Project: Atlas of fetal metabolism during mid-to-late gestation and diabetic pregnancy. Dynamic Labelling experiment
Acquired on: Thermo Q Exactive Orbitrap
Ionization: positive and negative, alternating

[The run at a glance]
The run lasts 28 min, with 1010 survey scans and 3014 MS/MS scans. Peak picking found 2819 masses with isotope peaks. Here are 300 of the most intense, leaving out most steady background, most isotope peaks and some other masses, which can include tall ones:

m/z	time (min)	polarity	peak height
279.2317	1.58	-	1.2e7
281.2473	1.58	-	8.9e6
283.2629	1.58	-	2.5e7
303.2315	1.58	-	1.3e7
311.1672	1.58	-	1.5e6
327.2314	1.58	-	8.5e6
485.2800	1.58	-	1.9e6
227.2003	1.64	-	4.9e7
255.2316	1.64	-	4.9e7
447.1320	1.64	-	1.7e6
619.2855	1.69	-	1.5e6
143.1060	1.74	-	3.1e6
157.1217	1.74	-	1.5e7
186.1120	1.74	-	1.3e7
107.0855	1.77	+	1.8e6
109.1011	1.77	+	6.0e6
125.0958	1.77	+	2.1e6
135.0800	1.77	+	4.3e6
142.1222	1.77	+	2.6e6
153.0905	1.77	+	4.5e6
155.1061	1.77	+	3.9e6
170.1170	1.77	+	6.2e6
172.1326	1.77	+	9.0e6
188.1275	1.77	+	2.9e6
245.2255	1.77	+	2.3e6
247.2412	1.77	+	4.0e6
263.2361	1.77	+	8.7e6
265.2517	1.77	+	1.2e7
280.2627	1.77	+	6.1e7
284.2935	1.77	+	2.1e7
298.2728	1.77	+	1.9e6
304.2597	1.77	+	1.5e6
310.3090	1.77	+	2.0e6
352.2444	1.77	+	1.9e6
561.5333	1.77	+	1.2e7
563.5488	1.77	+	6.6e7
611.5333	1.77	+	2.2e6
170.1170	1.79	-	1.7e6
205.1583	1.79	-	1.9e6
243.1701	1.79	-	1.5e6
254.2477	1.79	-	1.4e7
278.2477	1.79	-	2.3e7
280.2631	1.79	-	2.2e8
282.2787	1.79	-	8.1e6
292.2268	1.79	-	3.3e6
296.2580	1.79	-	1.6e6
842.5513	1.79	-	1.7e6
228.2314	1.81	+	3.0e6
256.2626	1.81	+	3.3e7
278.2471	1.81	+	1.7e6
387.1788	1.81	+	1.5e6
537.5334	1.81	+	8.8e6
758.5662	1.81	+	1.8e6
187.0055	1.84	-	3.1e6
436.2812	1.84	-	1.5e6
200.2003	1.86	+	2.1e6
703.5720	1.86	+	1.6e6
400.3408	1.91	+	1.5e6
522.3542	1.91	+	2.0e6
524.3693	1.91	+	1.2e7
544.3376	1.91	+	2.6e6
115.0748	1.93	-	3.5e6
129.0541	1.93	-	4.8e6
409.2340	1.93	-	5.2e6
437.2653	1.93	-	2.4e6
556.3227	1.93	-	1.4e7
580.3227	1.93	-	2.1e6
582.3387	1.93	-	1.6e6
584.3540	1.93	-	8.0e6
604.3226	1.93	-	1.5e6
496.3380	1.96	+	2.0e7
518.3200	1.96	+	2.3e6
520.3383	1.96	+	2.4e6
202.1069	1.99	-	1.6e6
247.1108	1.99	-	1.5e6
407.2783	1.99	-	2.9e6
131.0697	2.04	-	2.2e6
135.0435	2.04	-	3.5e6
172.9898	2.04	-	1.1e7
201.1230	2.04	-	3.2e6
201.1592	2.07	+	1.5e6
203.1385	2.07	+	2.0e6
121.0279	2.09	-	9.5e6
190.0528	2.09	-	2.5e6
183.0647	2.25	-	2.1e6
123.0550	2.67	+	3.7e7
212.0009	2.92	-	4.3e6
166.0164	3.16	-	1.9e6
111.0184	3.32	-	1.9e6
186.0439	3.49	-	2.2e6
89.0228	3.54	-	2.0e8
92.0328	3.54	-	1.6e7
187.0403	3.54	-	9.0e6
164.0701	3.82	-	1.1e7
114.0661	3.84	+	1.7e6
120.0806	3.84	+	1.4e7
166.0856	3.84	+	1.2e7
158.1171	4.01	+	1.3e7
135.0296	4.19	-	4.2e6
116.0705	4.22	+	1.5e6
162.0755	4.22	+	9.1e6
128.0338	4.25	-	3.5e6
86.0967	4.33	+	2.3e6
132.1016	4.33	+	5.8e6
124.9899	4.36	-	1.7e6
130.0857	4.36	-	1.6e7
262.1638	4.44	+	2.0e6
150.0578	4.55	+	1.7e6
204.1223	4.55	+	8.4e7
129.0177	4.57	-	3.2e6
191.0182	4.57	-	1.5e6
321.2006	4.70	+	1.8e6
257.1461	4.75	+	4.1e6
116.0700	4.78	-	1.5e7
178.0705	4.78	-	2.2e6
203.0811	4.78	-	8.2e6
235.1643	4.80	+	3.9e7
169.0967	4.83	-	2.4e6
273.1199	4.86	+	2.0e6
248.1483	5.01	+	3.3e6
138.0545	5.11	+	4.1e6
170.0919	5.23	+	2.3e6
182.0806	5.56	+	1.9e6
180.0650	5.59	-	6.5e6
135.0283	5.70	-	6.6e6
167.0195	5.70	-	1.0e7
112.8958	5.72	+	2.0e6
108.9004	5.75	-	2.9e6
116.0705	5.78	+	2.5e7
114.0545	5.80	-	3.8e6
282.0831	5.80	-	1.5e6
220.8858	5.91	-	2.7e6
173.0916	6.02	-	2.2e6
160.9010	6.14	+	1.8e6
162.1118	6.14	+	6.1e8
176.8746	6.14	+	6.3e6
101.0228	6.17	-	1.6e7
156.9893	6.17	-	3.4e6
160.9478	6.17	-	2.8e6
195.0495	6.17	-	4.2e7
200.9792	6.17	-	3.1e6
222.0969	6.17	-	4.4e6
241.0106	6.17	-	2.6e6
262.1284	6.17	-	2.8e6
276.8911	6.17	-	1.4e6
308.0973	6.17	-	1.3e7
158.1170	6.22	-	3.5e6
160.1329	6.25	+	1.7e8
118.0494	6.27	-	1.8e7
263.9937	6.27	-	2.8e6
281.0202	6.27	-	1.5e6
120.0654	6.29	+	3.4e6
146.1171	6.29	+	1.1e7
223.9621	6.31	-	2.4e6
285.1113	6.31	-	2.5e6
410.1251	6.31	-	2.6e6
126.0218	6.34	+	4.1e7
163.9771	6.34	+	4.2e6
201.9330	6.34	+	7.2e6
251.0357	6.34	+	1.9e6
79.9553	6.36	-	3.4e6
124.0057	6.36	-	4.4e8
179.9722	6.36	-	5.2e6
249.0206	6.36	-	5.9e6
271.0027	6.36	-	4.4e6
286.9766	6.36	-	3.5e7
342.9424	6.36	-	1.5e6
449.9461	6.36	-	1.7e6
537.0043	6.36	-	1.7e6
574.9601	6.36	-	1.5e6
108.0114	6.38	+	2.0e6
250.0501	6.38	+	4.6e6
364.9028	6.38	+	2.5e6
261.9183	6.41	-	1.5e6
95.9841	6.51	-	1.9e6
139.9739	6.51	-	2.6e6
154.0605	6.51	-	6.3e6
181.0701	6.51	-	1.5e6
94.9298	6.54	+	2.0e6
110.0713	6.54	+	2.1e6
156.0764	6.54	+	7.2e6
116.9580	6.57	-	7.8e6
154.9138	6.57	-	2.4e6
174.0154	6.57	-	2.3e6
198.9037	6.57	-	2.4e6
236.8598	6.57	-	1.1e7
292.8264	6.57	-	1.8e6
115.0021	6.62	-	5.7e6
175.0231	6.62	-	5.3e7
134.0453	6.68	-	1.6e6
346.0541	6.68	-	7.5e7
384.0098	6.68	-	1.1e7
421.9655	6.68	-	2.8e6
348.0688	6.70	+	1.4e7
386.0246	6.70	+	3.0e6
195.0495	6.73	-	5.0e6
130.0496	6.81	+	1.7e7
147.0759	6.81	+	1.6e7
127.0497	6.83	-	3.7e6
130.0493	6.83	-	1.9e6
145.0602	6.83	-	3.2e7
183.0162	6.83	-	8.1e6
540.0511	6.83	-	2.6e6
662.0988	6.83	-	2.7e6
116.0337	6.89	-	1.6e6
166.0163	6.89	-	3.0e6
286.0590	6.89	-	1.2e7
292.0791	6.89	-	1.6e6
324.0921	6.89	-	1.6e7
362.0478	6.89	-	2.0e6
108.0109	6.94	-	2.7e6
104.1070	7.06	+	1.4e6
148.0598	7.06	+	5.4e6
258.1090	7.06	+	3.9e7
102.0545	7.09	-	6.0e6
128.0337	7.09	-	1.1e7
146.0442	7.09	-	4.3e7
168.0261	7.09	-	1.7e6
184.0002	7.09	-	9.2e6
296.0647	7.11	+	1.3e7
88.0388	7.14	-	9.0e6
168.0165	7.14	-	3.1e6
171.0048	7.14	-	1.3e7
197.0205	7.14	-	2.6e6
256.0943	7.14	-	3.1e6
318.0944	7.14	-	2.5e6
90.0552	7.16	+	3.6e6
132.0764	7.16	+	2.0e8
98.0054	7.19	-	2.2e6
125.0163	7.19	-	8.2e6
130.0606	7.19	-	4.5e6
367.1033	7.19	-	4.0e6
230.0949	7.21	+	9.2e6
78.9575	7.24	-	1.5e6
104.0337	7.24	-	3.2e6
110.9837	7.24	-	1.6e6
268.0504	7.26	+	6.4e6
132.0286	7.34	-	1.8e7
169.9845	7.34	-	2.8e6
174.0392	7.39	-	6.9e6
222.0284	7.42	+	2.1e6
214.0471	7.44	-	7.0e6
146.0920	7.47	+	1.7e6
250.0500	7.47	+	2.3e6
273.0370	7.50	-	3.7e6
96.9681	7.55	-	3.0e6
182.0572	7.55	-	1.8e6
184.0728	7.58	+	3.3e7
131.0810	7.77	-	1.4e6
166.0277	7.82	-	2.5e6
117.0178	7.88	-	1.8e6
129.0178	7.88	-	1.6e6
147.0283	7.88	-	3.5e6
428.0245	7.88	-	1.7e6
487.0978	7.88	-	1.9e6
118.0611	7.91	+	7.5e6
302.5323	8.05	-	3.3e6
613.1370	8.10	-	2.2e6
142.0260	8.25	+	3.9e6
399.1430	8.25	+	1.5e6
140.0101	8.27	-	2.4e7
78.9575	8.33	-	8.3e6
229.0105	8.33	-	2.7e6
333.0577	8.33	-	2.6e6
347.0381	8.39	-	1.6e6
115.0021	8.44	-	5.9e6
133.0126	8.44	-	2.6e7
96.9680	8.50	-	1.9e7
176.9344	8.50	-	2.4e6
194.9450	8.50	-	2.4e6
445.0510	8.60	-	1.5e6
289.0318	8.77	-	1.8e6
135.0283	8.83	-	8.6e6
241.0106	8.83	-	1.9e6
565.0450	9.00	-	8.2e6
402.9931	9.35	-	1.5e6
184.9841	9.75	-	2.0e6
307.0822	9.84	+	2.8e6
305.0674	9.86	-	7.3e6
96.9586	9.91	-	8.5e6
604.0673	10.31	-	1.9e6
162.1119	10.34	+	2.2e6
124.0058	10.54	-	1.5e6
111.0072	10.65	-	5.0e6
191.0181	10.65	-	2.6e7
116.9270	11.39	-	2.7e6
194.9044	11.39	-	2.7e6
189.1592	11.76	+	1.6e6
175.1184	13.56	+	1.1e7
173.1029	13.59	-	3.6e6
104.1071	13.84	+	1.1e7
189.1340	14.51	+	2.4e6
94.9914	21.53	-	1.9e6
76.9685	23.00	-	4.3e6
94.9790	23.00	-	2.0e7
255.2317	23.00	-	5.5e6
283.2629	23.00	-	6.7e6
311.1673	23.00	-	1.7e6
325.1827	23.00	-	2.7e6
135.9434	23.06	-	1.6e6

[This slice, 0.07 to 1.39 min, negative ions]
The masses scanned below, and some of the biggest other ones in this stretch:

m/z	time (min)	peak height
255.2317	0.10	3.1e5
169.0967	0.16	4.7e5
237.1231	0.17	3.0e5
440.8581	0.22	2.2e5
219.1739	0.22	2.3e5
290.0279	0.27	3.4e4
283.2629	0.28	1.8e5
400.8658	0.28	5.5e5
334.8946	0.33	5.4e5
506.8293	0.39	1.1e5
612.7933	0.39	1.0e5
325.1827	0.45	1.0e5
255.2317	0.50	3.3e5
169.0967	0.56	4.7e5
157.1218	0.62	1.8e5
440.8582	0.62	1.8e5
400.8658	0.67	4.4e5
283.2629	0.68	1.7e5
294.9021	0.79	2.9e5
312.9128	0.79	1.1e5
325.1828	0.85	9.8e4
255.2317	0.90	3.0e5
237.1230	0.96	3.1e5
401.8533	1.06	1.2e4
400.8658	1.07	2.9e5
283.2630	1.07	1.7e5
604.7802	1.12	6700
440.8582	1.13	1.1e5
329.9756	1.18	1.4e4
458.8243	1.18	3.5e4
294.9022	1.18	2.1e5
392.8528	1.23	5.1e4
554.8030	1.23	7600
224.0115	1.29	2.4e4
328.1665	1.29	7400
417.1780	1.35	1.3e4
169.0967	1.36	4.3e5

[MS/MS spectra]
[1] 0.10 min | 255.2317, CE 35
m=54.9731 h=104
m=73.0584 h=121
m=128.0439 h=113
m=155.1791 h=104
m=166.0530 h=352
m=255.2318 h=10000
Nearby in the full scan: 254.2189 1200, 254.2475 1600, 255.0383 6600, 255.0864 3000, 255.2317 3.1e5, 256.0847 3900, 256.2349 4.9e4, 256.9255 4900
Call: Tentative composition C16H31O2-.

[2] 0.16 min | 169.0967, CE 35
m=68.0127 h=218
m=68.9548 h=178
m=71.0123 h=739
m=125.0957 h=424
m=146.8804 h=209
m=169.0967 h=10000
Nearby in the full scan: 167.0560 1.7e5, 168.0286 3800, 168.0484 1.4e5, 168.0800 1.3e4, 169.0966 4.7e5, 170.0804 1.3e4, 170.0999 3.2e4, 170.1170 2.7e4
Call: Ion formula C8H13N2O2-; adduct and structure open. This scan alone may not settle the call.

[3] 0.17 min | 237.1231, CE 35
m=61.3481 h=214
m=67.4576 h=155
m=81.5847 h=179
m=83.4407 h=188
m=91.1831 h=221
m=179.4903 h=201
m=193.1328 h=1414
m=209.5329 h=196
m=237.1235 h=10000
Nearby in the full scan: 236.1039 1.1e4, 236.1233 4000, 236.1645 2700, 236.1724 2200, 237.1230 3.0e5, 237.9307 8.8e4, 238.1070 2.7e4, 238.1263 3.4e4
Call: Tentative composition C12H17N2O3-. This scan alone may not settle the call.

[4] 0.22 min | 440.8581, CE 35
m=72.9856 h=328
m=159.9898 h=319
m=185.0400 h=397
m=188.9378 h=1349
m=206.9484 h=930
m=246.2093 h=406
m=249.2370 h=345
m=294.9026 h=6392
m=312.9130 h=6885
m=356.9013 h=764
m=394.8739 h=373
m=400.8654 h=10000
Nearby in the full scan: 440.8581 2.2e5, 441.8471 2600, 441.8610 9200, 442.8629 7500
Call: Likely inorganic or metal-containing ion.

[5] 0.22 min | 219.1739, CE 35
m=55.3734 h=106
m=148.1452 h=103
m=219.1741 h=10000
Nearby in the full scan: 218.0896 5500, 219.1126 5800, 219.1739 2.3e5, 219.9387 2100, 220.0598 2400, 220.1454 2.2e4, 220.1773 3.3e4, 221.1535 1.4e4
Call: Ion formula C15H23O-; adduct and structure open. This scan alone may not settle the call.

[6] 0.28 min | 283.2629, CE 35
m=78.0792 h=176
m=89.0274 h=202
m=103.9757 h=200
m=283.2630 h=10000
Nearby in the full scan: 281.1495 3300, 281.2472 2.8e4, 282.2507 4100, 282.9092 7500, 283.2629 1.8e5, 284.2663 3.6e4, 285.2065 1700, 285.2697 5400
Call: Ion formula C18H35O2-; adduct and structure open.

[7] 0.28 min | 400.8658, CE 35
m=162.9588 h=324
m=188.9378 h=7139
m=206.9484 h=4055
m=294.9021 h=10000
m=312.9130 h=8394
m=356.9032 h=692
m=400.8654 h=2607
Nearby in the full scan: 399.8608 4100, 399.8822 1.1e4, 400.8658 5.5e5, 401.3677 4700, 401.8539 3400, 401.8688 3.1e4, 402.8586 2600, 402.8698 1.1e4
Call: Likely inorganic or metal-containing ion.

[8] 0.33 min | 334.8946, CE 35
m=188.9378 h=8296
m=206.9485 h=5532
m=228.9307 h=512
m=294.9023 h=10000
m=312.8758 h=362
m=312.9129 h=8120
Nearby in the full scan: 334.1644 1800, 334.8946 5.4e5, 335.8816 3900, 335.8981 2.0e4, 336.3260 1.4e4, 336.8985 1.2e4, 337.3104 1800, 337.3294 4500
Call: Likely inorganic or metal-containing ion.

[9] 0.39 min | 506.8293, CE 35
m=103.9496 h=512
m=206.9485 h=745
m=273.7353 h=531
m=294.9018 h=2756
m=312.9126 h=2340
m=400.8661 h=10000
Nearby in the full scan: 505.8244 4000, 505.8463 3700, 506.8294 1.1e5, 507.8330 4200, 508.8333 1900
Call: Likely inorganic or metal-containing ion.

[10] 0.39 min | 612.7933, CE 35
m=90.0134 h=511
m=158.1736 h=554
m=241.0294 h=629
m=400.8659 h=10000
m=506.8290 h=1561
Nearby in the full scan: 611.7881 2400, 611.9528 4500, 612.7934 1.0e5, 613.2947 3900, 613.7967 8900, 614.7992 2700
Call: Likely inorganic or metal-containing ion.

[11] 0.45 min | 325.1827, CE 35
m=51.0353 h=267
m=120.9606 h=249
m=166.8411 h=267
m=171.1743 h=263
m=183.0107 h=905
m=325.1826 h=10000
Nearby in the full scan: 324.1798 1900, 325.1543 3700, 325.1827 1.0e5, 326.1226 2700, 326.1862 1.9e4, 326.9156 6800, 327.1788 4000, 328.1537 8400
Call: Tentative composition C18H29O3S-.

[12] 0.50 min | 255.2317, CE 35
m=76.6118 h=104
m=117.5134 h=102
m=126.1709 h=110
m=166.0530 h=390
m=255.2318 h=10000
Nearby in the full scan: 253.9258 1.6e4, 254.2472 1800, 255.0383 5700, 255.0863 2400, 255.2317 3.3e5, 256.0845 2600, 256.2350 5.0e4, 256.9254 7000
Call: Ion formula C16H31O2-; adduct and structure open. This scan alone may not settle the call.

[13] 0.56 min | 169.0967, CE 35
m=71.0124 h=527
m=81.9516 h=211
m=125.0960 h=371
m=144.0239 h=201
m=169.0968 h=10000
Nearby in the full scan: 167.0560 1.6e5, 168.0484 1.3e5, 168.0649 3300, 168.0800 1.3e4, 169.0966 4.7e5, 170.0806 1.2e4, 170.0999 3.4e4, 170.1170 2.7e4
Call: Tentative composition C8H13N2O2-. This spectrum alone may not be enough to confirm it.

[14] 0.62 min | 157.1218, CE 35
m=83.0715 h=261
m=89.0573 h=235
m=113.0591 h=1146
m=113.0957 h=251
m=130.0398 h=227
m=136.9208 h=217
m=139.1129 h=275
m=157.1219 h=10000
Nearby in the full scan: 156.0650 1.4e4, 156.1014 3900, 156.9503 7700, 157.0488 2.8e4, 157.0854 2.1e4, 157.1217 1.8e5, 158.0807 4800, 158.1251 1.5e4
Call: Neutral losses: H2O to 139.1129. Small ions: 139.1129 C9H15O-.

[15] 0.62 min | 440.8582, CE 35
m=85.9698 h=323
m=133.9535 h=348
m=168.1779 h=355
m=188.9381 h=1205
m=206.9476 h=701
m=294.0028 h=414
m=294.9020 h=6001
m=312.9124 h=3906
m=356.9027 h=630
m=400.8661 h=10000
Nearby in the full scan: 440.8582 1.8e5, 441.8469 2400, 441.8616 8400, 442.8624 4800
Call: Likely inorganic or metal-containing ion.

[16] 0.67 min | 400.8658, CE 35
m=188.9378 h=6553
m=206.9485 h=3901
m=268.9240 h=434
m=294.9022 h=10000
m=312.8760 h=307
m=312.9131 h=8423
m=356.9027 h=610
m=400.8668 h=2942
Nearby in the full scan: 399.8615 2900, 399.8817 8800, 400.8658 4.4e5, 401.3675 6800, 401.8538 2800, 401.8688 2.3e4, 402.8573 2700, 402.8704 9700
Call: Likely inorganic or metal-containing ion.

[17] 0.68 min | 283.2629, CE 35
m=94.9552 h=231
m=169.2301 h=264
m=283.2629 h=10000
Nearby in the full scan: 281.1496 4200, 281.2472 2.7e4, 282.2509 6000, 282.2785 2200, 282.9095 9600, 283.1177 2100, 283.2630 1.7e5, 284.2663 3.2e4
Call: Ion formula C18H35O2-; adduct and structure open. This scan alone may not settle the call.

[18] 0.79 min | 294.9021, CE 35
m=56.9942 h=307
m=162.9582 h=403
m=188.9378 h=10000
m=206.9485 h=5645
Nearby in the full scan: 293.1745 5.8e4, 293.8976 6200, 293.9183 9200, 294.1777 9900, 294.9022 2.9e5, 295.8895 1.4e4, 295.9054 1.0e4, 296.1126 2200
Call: Likely inorganic or metal-containing ion.

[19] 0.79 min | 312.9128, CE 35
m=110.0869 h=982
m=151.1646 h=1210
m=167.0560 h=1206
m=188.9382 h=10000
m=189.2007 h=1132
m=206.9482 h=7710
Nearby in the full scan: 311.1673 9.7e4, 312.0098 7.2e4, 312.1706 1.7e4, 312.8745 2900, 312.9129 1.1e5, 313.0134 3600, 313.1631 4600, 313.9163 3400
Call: Likely inorganic or metal-containing ion.

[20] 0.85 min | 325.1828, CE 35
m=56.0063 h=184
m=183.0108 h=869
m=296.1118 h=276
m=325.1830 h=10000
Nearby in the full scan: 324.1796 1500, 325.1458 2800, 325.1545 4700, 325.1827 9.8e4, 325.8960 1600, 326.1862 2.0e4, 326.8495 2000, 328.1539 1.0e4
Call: Tentative composition C18H29O3S-.

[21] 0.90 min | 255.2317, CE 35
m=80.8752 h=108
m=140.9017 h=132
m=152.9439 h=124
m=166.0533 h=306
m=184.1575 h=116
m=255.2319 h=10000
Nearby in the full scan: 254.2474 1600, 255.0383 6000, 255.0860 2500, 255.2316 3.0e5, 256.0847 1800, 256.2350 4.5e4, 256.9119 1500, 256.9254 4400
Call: Tentative composition C16H31O2-.

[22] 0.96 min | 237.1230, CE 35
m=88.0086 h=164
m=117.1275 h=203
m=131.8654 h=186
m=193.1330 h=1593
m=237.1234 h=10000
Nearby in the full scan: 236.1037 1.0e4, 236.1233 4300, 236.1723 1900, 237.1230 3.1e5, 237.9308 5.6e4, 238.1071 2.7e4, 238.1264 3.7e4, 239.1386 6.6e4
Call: Ion formula C12H17N2O3-; adduct and structure open. This scan alone may not settle the call.

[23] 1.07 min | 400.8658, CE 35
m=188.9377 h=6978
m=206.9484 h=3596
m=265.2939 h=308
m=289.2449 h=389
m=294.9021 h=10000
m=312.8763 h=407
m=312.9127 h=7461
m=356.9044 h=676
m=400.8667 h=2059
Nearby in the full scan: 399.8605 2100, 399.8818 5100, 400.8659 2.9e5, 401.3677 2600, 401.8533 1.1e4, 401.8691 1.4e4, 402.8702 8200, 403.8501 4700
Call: Likely inorganic or metal-containing ion.

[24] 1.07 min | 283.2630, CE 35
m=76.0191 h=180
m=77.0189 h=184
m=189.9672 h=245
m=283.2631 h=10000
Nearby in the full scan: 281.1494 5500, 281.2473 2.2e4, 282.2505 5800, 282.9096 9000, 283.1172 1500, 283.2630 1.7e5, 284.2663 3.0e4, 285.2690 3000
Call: Ion formula C18H35O2-; adduct and structure open.

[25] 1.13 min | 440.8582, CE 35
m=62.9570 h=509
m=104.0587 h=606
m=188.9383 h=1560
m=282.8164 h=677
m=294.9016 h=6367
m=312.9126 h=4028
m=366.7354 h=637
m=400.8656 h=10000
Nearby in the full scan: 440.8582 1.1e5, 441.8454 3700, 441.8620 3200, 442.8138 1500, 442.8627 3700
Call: Likely inorganic or metal-containing ion.

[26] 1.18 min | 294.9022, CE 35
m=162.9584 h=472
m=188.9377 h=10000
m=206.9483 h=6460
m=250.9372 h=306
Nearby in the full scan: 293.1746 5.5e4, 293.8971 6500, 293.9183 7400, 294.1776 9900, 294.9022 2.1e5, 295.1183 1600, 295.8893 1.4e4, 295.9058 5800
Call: Likely inorganic or metal-containing ion.

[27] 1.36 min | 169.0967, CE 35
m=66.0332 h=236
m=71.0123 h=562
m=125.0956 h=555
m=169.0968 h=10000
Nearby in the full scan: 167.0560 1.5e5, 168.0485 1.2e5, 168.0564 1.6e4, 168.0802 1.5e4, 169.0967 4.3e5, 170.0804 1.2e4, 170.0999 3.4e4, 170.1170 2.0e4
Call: Tentative composition C8H13N2O2-. This spectrum alone may not be enough to confirm it.

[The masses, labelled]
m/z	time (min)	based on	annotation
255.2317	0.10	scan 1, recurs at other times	tentatively C16H31O2- (perhaps background, or a peak's tail)
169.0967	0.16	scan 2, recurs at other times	probably C8H13N2O2- (perhaps background, or a peak's tail)
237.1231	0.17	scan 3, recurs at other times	tentatively C12H17N2O3- (perhaps background, or a peak's tail)
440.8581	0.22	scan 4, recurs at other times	probably an inorganic or metal-containing ion (perhaps background, or a peak's tail)
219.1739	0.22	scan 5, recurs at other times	probably C15H23O- (perhaps background, or a peak's tail)
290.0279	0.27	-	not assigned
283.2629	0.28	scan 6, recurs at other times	probably C18H35O2- (perhaps background, or a peak's tail)
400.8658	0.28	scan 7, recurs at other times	probably an inorganic or metal-containing ion (perhaps background, or a peak's tail)
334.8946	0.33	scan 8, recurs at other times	probably an inorganic or metal-containing ion (perhaps background, or a peak's tail)
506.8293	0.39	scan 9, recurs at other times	probably an inorganic or metal-containing ion (perhaps background, or a peak's tail)
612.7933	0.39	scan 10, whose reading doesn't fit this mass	not assigned
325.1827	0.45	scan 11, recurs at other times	tentatively C18H29O3S- (perhaps background, or a peak's tail)
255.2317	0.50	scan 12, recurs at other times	probably C16H31O2- (perhaps background, or a peak's tail)
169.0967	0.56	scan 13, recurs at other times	tentatively C8H13N2O2- (perhaps background, or a peak's tail)
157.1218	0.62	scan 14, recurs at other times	not assigned (perhaps background, or a peak's tail)
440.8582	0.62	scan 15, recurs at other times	probably an inorganic or metal-containing ion (perhaps background, or a peak's tail)
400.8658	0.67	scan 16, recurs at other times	probably an inorganic or metal-containing ion (perhaps background, or a peak's tail)
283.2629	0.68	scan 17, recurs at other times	probably C18H35O2- (perhaps background, or a peak's tail)
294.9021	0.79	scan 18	probably an inorganic or metal-containing ion
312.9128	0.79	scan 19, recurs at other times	probably an inorganic or metal-containing ion (perhaps background, or a peak's tail)
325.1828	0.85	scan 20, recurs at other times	tentatively C18H29O3S- (perhaps background, or a peak's tail)
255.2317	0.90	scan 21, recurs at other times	tentatively C16H31O2- (perhaps background, or a peak's tail)
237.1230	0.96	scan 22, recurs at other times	probably C12H17N2O3- (perhaps background, or a peak's tail)
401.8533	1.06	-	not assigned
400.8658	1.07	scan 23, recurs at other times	probably an inorganic or metal-containing ion (perhaps background, or a peak's tail)
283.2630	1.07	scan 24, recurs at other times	probably C18H35O2- (perhaps background, or a peak's tail)
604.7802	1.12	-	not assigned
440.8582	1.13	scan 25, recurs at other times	probably an inorganic or metal-containing ion (perhaps background, or a peak's tail)
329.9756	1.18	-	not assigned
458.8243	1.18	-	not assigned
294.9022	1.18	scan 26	probably an inorganic or metal-containing ion
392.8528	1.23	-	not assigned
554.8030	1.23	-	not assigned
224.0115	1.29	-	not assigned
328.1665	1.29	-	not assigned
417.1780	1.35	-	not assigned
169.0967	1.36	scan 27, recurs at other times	tentatively C8H13N2O2- (perhaps background, or a peak's tail)